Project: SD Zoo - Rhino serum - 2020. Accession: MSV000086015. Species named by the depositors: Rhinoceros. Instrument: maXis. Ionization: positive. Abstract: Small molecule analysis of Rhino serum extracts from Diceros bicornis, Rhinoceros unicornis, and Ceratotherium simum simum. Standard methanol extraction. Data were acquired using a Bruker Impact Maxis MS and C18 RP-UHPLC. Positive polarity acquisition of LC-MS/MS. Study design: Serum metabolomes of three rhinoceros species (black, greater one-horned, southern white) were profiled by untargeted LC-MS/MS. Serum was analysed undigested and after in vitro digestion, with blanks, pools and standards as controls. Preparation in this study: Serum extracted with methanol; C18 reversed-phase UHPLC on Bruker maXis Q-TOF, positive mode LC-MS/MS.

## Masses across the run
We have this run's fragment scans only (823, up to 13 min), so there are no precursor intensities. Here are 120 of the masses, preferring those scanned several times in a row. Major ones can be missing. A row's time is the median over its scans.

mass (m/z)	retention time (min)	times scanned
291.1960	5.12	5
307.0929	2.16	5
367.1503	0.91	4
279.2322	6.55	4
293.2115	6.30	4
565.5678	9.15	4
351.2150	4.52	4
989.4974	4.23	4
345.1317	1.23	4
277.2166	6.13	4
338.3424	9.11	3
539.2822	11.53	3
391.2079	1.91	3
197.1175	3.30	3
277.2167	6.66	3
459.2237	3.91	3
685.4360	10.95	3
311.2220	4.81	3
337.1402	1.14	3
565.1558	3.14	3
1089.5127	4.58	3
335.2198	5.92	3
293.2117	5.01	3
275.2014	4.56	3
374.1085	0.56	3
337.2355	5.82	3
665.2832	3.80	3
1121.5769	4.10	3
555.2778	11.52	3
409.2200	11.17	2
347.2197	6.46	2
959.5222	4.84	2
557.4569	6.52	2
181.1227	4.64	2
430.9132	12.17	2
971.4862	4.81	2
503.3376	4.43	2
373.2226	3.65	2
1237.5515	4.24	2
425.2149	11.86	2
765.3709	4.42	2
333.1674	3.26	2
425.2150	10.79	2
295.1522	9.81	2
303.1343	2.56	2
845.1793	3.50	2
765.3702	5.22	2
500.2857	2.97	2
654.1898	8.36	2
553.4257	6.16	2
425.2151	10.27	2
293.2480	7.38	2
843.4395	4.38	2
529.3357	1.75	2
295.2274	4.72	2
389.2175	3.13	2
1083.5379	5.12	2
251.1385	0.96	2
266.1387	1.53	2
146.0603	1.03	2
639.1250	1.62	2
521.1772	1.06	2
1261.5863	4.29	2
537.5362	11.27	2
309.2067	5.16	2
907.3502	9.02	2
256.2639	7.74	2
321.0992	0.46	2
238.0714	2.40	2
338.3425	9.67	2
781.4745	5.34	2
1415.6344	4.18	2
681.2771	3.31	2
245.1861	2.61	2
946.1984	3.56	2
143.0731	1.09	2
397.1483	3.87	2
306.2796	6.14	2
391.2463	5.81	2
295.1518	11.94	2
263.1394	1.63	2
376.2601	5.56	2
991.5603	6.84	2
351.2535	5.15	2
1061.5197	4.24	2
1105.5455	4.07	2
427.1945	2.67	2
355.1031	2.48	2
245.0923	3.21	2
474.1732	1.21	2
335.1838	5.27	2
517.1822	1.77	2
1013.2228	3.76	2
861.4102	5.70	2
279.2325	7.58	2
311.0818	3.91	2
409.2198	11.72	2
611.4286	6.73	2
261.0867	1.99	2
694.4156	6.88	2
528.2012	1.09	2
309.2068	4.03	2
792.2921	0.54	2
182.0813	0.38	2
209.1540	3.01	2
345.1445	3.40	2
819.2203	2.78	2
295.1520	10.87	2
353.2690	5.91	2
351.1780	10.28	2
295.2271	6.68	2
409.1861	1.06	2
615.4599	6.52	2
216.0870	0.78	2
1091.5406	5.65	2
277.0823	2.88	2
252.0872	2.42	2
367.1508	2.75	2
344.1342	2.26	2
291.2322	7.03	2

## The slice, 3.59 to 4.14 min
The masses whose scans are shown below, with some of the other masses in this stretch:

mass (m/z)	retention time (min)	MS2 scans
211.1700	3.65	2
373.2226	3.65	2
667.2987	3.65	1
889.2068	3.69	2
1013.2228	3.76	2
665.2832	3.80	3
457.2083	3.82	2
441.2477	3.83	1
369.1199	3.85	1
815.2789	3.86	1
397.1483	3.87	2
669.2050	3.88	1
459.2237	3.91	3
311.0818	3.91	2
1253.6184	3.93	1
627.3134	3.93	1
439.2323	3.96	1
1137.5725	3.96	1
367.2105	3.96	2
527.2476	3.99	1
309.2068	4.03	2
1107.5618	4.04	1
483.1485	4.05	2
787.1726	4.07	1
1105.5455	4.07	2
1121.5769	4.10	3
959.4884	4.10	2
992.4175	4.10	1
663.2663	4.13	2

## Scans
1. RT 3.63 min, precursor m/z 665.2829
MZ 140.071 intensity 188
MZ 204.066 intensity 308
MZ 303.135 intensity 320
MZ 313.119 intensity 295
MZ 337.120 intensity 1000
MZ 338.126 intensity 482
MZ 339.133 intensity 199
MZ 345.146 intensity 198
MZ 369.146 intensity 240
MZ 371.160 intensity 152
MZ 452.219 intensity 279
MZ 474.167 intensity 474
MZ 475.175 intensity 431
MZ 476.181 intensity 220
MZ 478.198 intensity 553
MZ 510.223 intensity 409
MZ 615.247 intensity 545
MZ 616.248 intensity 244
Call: Ion C34H41N4O10+, likely [M+H]+ of C34H40N4O10; structure open. Estimated probability 0.86. Class: Tetrapyrroles and derivatives. This scan alone may not settle the call.
Peak formulas, by exact mass:
- m/z 140.071 C7H10NO2+
- m/z 204.066 C11H10NO3+
- m/z 303.135 C16H19N2O4+
- m/z 313.119 C17H17N2O4+
- m/z 337.120 C19H17N2O4+
- m/z 339.133 C16H21NO7+•
- m/z 345.146 C18H21N2O5+
- m/z 369.146 C20H21N2O5+
- m/z 371.160 C20H23N2O5+
- m/z 452.219 C25H30N3O5+
- m/z 474.167 C26H24N3O6+ loss of C8H17NO4
- m/z 475.175 C23H27N2O9+ loss of C11H14N2O
- m/z 476.181 C23H28N2O9+•
- m/z 478.198 C26H28N3O6+ loss of C8H13NO4
- m/z 510.223 C24H34N2O10+•
- m/z 615.247 C33H35N4O8+

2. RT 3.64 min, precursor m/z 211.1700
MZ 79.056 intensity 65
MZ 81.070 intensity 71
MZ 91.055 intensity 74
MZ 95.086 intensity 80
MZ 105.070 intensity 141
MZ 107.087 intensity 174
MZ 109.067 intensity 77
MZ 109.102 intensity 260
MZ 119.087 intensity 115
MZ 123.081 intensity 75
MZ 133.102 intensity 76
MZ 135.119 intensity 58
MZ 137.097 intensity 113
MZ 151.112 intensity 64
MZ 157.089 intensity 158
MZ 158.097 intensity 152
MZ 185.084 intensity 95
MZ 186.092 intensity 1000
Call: Ion formula probably C13H23O2+. This spectrum alone may not be enough to confirm it. Some main peaks are unassigned, so the spectrum may be mixed.

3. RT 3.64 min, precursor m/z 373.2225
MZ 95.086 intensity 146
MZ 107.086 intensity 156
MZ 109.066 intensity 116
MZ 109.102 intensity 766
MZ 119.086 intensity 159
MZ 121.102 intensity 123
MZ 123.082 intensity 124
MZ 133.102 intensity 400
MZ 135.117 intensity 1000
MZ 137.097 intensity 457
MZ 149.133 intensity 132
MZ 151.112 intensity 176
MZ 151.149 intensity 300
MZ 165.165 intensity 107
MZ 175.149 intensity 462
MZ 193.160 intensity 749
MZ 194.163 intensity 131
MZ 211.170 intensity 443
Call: Ion C19H33O7+, likely [M+H]+ of C19H32O7; structure open. Estimated probability 0.97. Class: Fatty Acyls.
Peak formulas, by exact mass:
- m/z 95.086 C7H11+
- m/z 107.086 C8H11+
- m/z 109.066 C7H9O+
- m/z 109.102 C8H13+
- m/z 119.086 C9H11+
- m/z 121.102 C9H13+
- m/z 123.082 C8H11O+
- m/z 133.102 C10H13+
- m/z 135.117 C10H15+
- m/z 137.097 C9H13O+
- m/z 149.133 C11H17+
- m/z 151.112 C10H15O+
- m/z 151.149 C11H19+
- m/z 165.165 C12H21+
- m/z 175.149 C13H19+ loss of C6H14O7
- m/z 193.160 C13H21O+ loss of C6H12O6
- m/z 211.170 C13H23O2+ loss of C6H10O5
Chance of each structure for C19H32O7 [M+H]+:
- CC1=CC(=O)CC(C)(C)C1CCC(C)OC1OC(CO)C(O)C(O)C1O, p=12%
- something else, p=88%

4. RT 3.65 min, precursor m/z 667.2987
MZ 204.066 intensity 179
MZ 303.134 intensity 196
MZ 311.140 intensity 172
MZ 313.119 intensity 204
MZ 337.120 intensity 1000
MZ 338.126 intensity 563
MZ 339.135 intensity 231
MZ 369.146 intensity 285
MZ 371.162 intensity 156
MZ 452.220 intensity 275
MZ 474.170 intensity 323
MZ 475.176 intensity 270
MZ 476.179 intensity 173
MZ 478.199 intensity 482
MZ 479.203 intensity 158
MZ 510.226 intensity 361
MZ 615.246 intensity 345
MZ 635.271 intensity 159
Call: Ion C34H43N4O10+, likely [M+H]+ of C34H42N4O10; structure open. Estimated probability 0.91. Class: Tetrapyrroles and derivatives.
Peak formulas, by exact mass:
- m/z 204.066 C11H10NO3+
- m/z 303.134 C16H19N2O4+
- m/z 311.140 C18H19N2O3+
- m/z 313.119 C17H17N2O4+
- m/z 337.120 C19H17N2O4+
- m/z 338.126 C16H20NO7+
- m/z 339.135 C19H19N2O4+
- m/z 369.146 C20H21N2O5+
- m/z 371.162 C20H23N2O5+
- m/z 452.220 C25H30N3O5+
- m/z 475.176 C28H27O7+ loss of C6H16N4O3
- m/z 476.179 C23H28N2O9+•
- m/z 478.199 C26H28N3O6+ loss of C8H15NO4
- m/z 510.226 C27H32N3O7+ loss of C7H11NO3
- m/z 615.246 C33H35N4O8+
Chance of each structure for C34H42N4O10 [M+H]+:
- COC(=O)C1C(=O)c2c([nH]c(CC3NC(=O)C(C)=C3CCO)c2C)C1c1[nH]c(CC2NC(=O)C(C(O)CO)=C2C)c(C)c1CCC(=O)O (in silico), p=16%
- something else, p=84%

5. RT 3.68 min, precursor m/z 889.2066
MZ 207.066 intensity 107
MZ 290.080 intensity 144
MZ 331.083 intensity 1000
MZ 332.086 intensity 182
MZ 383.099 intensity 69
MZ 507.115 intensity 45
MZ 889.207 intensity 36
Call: Tentatively Tricin 7-[sinapoyl-(->2)-glucuronyl-(1->2)-glucuronide], COc1cc(C=CC(=O)OC2C(OC3C(Oc4cc(O)c5c(=O)cc(-c6cc(OC)c(O)c(OC)c6)oc5c4)OC(C(=O)O)C(O)C3O)OC(C(=O)O)C(O)C2O)cc(OC)c1O or a related isomer (C40H40O23, [M+H]+). Estimated probability 0.63. Class: Flavonoids.
Peak formulas, by exact mass:
- m/z 207.066 C11H11O4+
- m/z 290.080 C15H14O6+•
- m/z 331.083 C17H15O7+
- m/z 383.099 C17H19O10+
- m/z 507.115 C23H23O13+
- m/z 889.207 precursor

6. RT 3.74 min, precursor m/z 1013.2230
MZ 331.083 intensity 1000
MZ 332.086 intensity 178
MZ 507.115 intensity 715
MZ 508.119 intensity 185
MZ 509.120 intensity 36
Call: Ion formula C46H45O26+; adduct and structure open. Estimated probability 0.96.
Peak formulas, by exact mass:
- m/z 331.083 C17H15O7+
- m/z 507.115 C23H23O13+

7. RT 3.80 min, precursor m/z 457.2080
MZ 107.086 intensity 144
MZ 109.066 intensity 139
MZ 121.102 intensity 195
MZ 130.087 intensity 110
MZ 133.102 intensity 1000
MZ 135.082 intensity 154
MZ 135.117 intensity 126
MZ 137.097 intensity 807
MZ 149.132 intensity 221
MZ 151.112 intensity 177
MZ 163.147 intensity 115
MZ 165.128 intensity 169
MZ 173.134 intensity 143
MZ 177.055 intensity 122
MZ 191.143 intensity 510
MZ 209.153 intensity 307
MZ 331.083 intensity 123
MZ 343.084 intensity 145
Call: Ion C22H33O10+, likely [M+H]+ of C22H32O10; structure open. Estimated probability 0.93.
Peak formulas, by exact mass:
- m/z 107.086 C8H11+
- m/z 109.066 C7H9O+
- m/z 121.102 C9H13+
- m/z 133.102 C10H13+
- m/z 135.082 C9H11O+
- m/z 135.117 C10H15+
- m/z 137.097 C9H13O+
- m/z 149.132 C11H17+
- m/z 151.112 C10H15O+
- m/z 165.128 C11H17O+
- m/z 173.134 C13H17+
- m/z 177.055 C10H9O3+
- m/z 191.143 C13H19O+
Chance of each structure for C22H32O10 [M+H]+:
- CC1=CC(=O)CC(C)(C)C1C=CC(C)OC1OC(COC(=O)CC(=O)O)C(O)C(O)C1O (in silico), p=19%
- something else, p=81%

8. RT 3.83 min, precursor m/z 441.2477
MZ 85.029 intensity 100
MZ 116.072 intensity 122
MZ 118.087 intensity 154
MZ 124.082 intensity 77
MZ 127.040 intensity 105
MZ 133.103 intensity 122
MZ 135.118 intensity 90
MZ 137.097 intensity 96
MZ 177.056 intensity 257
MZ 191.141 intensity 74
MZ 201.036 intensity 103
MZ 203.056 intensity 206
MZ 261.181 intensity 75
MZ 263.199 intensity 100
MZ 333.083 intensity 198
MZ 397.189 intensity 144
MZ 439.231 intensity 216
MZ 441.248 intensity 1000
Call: Small ions: 137.097 C9H13O+, 135.118 C10H15+, 127.040 C6H7O3+, 118.087 C5H12NO2+, 116.072 C5H10NO2+, 85.029 C4H5O2+. No formula scored well. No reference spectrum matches.

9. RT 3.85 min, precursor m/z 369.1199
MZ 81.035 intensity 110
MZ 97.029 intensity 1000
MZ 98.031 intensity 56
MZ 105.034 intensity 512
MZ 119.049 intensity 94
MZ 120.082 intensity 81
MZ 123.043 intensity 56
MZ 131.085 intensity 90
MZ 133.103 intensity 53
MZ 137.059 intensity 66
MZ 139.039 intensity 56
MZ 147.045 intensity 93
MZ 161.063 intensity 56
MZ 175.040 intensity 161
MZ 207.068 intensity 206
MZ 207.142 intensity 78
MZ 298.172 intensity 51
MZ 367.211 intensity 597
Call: Losses from the precursor: C6H10O5 to 207.068. Small ions: 139.039 C7H7O3+, 97.029 C5H5O2+. No formula scored well. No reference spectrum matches.

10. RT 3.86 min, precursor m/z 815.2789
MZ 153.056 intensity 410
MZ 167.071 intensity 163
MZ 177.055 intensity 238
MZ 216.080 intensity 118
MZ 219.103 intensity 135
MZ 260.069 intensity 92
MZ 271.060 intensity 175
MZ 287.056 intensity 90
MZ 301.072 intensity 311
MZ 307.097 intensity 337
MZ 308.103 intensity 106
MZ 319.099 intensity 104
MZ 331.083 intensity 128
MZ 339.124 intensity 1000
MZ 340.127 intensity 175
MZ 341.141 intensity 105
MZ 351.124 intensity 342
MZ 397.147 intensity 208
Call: Small ions: 153.056 C8H9O3+. No formula scored well. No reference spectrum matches.

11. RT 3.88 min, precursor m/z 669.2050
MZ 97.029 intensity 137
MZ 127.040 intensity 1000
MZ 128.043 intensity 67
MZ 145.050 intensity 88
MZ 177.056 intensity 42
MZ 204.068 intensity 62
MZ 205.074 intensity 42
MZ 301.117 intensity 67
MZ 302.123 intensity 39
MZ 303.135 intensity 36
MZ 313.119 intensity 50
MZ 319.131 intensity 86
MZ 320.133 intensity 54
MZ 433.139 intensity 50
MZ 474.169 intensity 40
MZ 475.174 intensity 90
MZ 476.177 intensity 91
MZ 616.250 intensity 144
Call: Small ions: 145.050 C6H9O4+, 127.040 C6H7O3+, 97.029 C5H5O2+. No formula scored well. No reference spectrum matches.

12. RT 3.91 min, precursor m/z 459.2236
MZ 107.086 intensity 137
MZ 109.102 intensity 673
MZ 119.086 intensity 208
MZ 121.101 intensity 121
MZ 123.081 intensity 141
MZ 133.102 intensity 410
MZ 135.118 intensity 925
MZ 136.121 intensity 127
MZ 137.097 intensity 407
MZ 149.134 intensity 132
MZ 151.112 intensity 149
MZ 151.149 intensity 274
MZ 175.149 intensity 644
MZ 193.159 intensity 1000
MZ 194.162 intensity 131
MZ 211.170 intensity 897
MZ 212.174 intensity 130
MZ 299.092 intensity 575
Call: Tentatively CC1=CC(=O)CC(C)(C)C1CCC(C)OC1OC(COC(=O)CC(=O)O)C(O)C(O)C1O or a related isomer (C22H34O10, [M+H]+). Estimated probability 0.67. Class: Fatty Acyls.
Peak formulas, by exact mass:
- m/z 107.086 C8H11+
- m/z 109.102 C8H13+
- m/z 119.086 C9H11+
- m/z 121.101 C9H13+
- m/z 123.081 C8H11O+
- m/z 133.102 C10H13+
- m/z 135.118 C10H15+
- m/z 137.097 C9H13O+
- m/z 149.134 C11H17+
- m/z 151.112 C10H15O+
- m/z 151.149 C11H19+
- m/z 175.149 C13H19+
- m/z 193.159 C13H21O+
- m/z 211.170 C13H23O2+

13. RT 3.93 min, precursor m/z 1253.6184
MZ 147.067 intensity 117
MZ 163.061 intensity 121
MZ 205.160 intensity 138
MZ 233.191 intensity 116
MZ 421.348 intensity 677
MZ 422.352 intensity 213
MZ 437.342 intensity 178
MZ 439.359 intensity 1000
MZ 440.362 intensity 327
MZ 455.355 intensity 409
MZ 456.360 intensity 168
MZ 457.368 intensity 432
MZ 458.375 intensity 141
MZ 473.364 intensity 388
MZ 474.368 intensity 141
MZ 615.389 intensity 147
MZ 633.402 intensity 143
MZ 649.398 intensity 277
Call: Ion C59H97O28+, likely [M+H]+ of C59H96O28; structure open. Estimated probability 0.87. Class: Prenol lipids.
Peak formulas, by exact mass:
- m/z 147.067 C6H11O4+
- m/z 163.061 C6H11O5+
- m/z 205.160 C14H21O+
- m/z 233.191 C16H25O+
- m/z 421.348 C30H45O+
- m/z 437.342 C30H45O2+
- m/z 439.359 C30H47O2+
- m/z 455.355 C30H47O3+
- m/z 457.368 C30H49O3+
- m/z 473.364 C30H49O4+

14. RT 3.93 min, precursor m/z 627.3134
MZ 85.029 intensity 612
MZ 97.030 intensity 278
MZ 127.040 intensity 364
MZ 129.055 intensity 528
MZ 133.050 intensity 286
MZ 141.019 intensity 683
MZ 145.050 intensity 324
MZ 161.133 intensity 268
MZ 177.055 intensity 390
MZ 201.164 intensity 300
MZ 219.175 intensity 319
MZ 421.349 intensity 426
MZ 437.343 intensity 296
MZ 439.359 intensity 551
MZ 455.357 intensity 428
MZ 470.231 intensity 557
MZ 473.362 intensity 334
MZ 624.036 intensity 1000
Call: Small ions: 161.133 C12H17+, 141.019 C6H5O4+, 133.050 C5H9O4+, 129.055 C6H9O3+, 127.040 C6H7O3+, 85.029 C4H5O2+. No formula scored well. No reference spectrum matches.

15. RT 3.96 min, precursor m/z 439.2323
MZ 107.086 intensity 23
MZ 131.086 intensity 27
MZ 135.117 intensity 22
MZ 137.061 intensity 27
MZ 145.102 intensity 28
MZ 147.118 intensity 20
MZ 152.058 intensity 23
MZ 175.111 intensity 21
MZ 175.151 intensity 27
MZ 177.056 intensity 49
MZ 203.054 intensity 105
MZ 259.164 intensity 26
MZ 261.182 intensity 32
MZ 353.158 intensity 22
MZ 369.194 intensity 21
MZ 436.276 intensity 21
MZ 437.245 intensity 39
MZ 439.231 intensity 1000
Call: Small ions: 147.118 C11H15+, 145.102 C11H13+, 135.117 C10H15+, 131.086 C10H11+, 107.086 C8H11+. No formula scored well. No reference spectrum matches.

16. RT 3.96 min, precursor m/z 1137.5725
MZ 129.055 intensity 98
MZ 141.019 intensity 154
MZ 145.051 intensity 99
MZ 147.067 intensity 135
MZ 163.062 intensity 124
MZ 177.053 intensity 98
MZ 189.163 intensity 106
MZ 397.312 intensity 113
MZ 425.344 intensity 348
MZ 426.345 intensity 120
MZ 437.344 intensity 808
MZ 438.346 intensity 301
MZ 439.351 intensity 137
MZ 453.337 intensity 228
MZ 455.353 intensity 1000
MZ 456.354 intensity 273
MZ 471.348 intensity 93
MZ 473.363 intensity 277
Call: Ion C54H89O25+, likely [M+H]+ of C54H88O25; structure open. Estimated probability 0.75. Class: Prenol lipids.
Peak formulas, by exact mass:
- m/z 129.055 C6H9O3+
- m/z 141.019 C6H5O4+
- m/z 147.067 C6H11O4+
- m/z 397.312 C27H41O2+
- m/z 425.344 C29H45O2+
- m/z 437.344 C30H45O2+
- m/z 453.337 C30H45O3+
- m/z 455.353 C30H47O3+
- m/z 471.348 C30H47O4+
- m/z 473.363 C30H49O4+

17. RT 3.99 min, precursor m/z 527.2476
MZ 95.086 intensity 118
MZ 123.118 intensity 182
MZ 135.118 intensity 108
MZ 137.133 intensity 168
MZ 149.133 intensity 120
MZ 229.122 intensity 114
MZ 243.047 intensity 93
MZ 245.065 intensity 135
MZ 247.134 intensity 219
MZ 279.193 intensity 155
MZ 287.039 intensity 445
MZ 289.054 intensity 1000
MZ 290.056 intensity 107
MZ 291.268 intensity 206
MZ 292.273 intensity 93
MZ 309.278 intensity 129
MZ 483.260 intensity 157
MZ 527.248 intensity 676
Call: Ion C24H40NaO11+, likely [M+Na]+ of C24H40O11; structure open. Estimated probability 0.73.
Peak formulas, by exact mass:
- m/z 95.086 C7H11+
- m/z 123.118 C9H15+
- m/z 135.118 C10H15+
- m/z 137.133 C10H17+
- m/z 149.133 C11H17+
- m/z 229.122 C15H17O2+
- m/z 245.065 C8H14NaO7+
- m/z 247.134 C15H19O3+
- m/z 287.039 C9H12NaO9+
- m/z 289.054 C9H14NaO9+
- m/z 291.268 C18H36NaO+
- m/z 483.260 C23H40NaO9+ loss of CO2
- m/z 527.248 precursor

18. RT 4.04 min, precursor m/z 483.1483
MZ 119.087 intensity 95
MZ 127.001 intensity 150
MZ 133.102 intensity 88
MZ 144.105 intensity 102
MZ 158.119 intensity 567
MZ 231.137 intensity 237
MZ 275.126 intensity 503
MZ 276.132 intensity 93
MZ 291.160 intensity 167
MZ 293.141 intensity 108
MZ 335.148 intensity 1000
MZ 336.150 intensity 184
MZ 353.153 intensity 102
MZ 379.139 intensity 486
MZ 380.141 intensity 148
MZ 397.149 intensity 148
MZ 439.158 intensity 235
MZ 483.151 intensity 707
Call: Ion C20H28NaO12+, likely [M+Na]+ of C20H28O12; structure open. Estimated probability 0.91.
Peak formulas, by exact mass:
- m/z 127.001 C3H4NaO4+
- m/z 133.102 C10H13+
- m/z 231.137 C13H20NaO2+
- m/z 275.126 C14H20NaO4+
- m/z 291.160 C17H23O4+ loss of C3H5NaO8
- m/z 335.148 C16H24NaO6+ loss of C4H4O6
- m/z 397.149 C17H26NaO9+ loss of C3H2O3
- m/z 439.158 C19H28NaO10+ loss of CO2
- m/z 483.151 precursor

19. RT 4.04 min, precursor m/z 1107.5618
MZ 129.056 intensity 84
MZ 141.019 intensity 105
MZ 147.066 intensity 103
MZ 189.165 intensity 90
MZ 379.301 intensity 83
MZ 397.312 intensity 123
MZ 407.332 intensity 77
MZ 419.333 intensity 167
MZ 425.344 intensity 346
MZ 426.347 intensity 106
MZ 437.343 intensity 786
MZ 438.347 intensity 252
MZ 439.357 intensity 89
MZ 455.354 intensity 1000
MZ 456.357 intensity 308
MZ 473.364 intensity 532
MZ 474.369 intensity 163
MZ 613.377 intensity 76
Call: Tentatively CC1OC(OC2C(OC3C(OC4CCC5(C)C(CCC6(C)C5CC=C5C7CC(C)(CO)C(O)C(OC8OC(CO)C(O)C(O)C8O)C7(C)CCC56C)C4(C)CO)OC(C(=O)O)C(O)C3O)OCC(O)C2O)C(O)C(O)C1O or a related isomer (C53H86O24, [M+H]+). Estimated probability 0.50.
Peak formulas, by exact mass:
- m/z 129.056 C6H9O3+
- m/z 141.019 C6H5O4+
- m/z 147.066 C6H11O4+
- m/z 189.165 C14H21+
- m/z 379.301 C27H39O+
- m/z 397.312 C27H41O2+
- m/z 407.332 C29H43O+
- m/z 419.333 C30H43O+
- m/z 425.344 C29H45O2+
- m/z 437.343 C30H45O2+
- m/z 455.354 C30H47O3+
- m/z 473.364 C30H49O4+
- m/z 613.377 C36H53O8+

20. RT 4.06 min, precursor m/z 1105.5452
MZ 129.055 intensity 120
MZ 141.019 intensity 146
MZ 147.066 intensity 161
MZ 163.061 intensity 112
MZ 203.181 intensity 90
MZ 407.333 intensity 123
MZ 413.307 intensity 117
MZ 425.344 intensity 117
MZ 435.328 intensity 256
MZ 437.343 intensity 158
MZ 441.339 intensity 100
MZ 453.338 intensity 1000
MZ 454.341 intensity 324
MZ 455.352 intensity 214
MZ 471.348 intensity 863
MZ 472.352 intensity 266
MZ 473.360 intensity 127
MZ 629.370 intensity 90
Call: Tentatively CC1OC(OC2C(OC3C(OC4CCC5(C)C(CCC6(C)C5CC=C5C7CC(C)(C(=O)OC8OC(CO)C(O)C(O)C8O)CC(O)C7(C)CCC56C)C4(C)CO)OC(C(=O)O)C(O)C3O)OCC(O)C2O)C(O)C(O)C1O or a related isomer (C53H84O24, [M+H]+). Estimated probability 0.52.
Peak formulas, by exact mass:
- m/z 129.055 C6H9O3+
- m/z 141.019 C6H5O4+
- m/z 147.066 C6H11O4+
- m/z 163.061 C6H11O5+
- m/z 203.181 C15H23+
- m/z 407.333 C29H43O+
- m/z 413.307 C27H41O3+
- m/z 425.344 C29H45O2+
- m/z 435.328 C30H43O2+
- m/z 437.343 C30H45O2+
- m/z 441.339 C29H45O3+
- m/z 453.338 C30H45O3+
- m/z 471.348 C30H47O4+
- m/z 629.370 C36H53O9+

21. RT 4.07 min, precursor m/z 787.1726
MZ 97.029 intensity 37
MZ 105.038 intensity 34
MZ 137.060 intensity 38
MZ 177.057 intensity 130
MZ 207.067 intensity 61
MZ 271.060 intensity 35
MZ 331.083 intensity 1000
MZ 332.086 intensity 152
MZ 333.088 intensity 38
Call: Ion formula C36H35O20+; adduct and structure open. Estimated probability 0.95. Class: Flavonoids.
Peak formulas, by exact mass:
- m/z 331.083 C17H15O7+

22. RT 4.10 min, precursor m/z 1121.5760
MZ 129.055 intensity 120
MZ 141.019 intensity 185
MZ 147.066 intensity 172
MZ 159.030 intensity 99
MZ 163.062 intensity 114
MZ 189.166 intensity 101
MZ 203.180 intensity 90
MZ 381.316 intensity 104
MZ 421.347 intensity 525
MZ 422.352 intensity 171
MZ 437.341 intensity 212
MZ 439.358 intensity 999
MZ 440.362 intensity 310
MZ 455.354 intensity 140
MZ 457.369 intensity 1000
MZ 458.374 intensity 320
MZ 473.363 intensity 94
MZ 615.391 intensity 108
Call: Tentatively CC1OC(OC2C(OC3C(OC4CCC5(C)C(CCC6(C)C5CC=C5C7CC(C)(C)C(O)C(OC8OC(CO)C(O)C(O)C8O)C7(C)CCC56C)C4(C)CO)OC(C(=O)O)C(O)C3O)OC(CO)C(O)C2O)C(O)C(O)C1O or a related isomer (C54H88O24, [M+H]+). Estimated probability 0.52. Class: Prenol lipids.
Peak formulas, by exact mass:
- m/z 129.055 C6H9O3+
- m/z 141.019 C6H5O4+
- m/z 147.066 C6H11O4+
- m/z 159.030 C6H7O5+
- m/z 163.062 C6H11O5+
- m/z 203.180 C15H23+
- m/z 381.316 C27H41O+
- m/z 421.347 C30H45O+
- m/z 439.358 C30H47O2+
- m/z 455.354 C30H47O3+
- m/z 457.369 C30H49O3+
- m/z 473.363 C30H49O4+

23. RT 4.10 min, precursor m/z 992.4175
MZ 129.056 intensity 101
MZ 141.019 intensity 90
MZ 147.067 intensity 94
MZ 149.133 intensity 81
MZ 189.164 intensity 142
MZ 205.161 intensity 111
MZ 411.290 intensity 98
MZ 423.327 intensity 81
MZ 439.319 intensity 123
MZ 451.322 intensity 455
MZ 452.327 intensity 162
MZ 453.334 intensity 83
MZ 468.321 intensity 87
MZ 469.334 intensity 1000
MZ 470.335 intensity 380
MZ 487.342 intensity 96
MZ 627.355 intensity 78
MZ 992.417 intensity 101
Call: Small ions: 149.133 C11H17+, 141.019 C6H5O4+. No formula scored well. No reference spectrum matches.

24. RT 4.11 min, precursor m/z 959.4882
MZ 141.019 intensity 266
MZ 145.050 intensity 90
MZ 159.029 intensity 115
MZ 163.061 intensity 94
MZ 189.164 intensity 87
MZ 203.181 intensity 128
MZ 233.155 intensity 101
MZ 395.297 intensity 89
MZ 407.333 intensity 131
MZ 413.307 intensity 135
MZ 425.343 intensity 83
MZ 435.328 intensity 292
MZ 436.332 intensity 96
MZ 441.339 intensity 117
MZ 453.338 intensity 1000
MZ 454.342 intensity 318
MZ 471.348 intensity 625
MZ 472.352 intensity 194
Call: Tentatively CC1(C)CCC2(C(=O)OC3OC(CO)C(O)C(O)C3O)CCC3(C)C(=CCC4C5(C)CC(O)C(OC6OC(C(=O)O)C(O)C(OC7OCC(O)C(O)C7O)C6O)C(C)(CO)C5CCC43C)C2C1 or a related isomer (C47H74O20, [M+H]+). Estimated probability 0.52.
Peak formulas, by exact mass:
- m/z 141.019 C6H5O4+
- m/z 145.050 C6H9O4+
- m/z 159.029 C6H7O5+
- m/z 163.061 C6H11O5+
- m/z 189.164 C14H21+
- m/z 203.181 C15H23+
- m/z 233.155 C15H21O2+
- m/z 395.297 C27H39O2+
- m/z 407.333 C29H43O+
- m/z 413.307 C27H41O3+
- m/z 425.343 C29H45O2+
- m/z 435.328 C30H43O2+
- m/z 441.339 C29H45O3+
- m/z 453.338 C30H45O3+
- m/z 471.348 C30H47O4+
Chance of each structure for C47H74O20 [M+H]+:
- CC1(C)CCC2(C(=O)OC3OC(CO)C(O)C(O)C3O)CCC3(C)C(=CCC4C5(C)CC(O)C(OC6OC(C(=O)O)C(O)C(OC7OCC(O)C(O)C7O)C6O)C(C)(CO)C5CCC43C)C2C1, p=10%
- something else, p=90%

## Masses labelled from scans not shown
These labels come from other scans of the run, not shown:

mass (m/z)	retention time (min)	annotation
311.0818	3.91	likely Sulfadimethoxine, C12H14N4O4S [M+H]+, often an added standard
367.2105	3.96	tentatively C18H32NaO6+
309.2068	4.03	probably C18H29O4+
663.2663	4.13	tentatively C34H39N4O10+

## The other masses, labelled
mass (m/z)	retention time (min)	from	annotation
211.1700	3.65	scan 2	tentatively C13H23O2+ (the spectrum may be mixed)
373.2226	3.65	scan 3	probably C19H32O7 [M+H]+
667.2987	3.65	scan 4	probably C34H42N4O10 [M+H]+
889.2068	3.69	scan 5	tentatively Tricin 7-[sinapoyl-(->2)-glucuronyl-(1->2)-glucuronide] or an isomer, C40H40O23 [M+H]+
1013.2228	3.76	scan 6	C46H45O26+
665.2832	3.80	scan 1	probably C34H40N4O10 [M+H]+
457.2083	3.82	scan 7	probably C22H32O10 [M+H]+
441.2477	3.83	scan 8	unlabelled
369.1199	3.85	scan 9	unlabelled
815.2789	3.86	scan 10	unlabelled
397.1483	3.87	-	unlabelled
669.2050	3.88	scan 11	unlabelled
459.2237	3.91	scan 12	tentatively CC1=CC(=O)CC(C)(C)C1CCC(C)OC1OC(COC(=O)CC(=O)O)C(O)C(O)C1O or an isomer, C22H34O10 [M+H]+
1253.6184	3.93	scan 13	probably C59H96O28 [M+H]+
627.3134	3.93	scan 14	unlabelled
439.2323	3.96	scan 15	unlabelled
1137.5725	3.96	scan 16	probably C54H88O25 [M+H]+
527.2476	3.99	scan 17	probably C24H40O11 [M+Na]+
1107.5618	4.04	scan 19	tentatively CC1OC(OC2C(OC3C(OC4CCC5(C)C(CCC6(C)C5CC=C5C7CC(C)(CO)C(O)C(OC8OC(CO)C(O)C(O)C8O)C7(C)CCC56C)C4(C)CO)OC(C(=O)O)C(O)C3O)OCC(O)C2O)C(O)C(O)C1O or an isomer, C53H86O24 [M+H]+
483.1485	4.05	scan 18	probably C20H28O12 [M+Na]+
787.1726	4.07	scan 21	C36H35O20+
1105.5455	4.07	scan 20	tentatively CC1OC(OC2C(OC3C(OC4CCC5(C)C(CCC6(C)C5CC=C5C7CC(C)(C(=O)OC8OC(CO)C(O)C(O)C8O)CC(O)C7(C)CCC56C)C4(C)CO)OC(C(=O)O)C(O)C3O)OCC(O)C2O)C(O)C(O)C1O or an isomer, C53H84O24 [M+H]+
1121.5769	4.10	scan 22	tentatively CC1OC(OC2C(OC3C(OC4CCC5(C)C(CCC6(C)C5CC=C5C7CC(C)(C)C(O)C(OC8OC(CO)C(O)C(O)C8O)C7(C)CCC56C)C4(C)CO)OC(C(=O)O)C(O)C3O)OC(CO)C(O)C2O)C(O)C(O)C1O or an isomer, C54H88O24 [M+H]+
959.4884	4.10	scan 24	tentatively CC1(C)CCC2(C(=O)OC3OC(CO)C(O)C(O)C3O)CCC3(C)C(=CCC4C5(C)CC(O)C(OC6OC(C(=O)O)C(O)C(OC7OCC(O)C(O)C7O)C6O)C(C)(CO)C5CCC43C)C2C1 or an isomer, C47H74O20 [M+H]+
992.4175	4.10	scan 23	unlabelled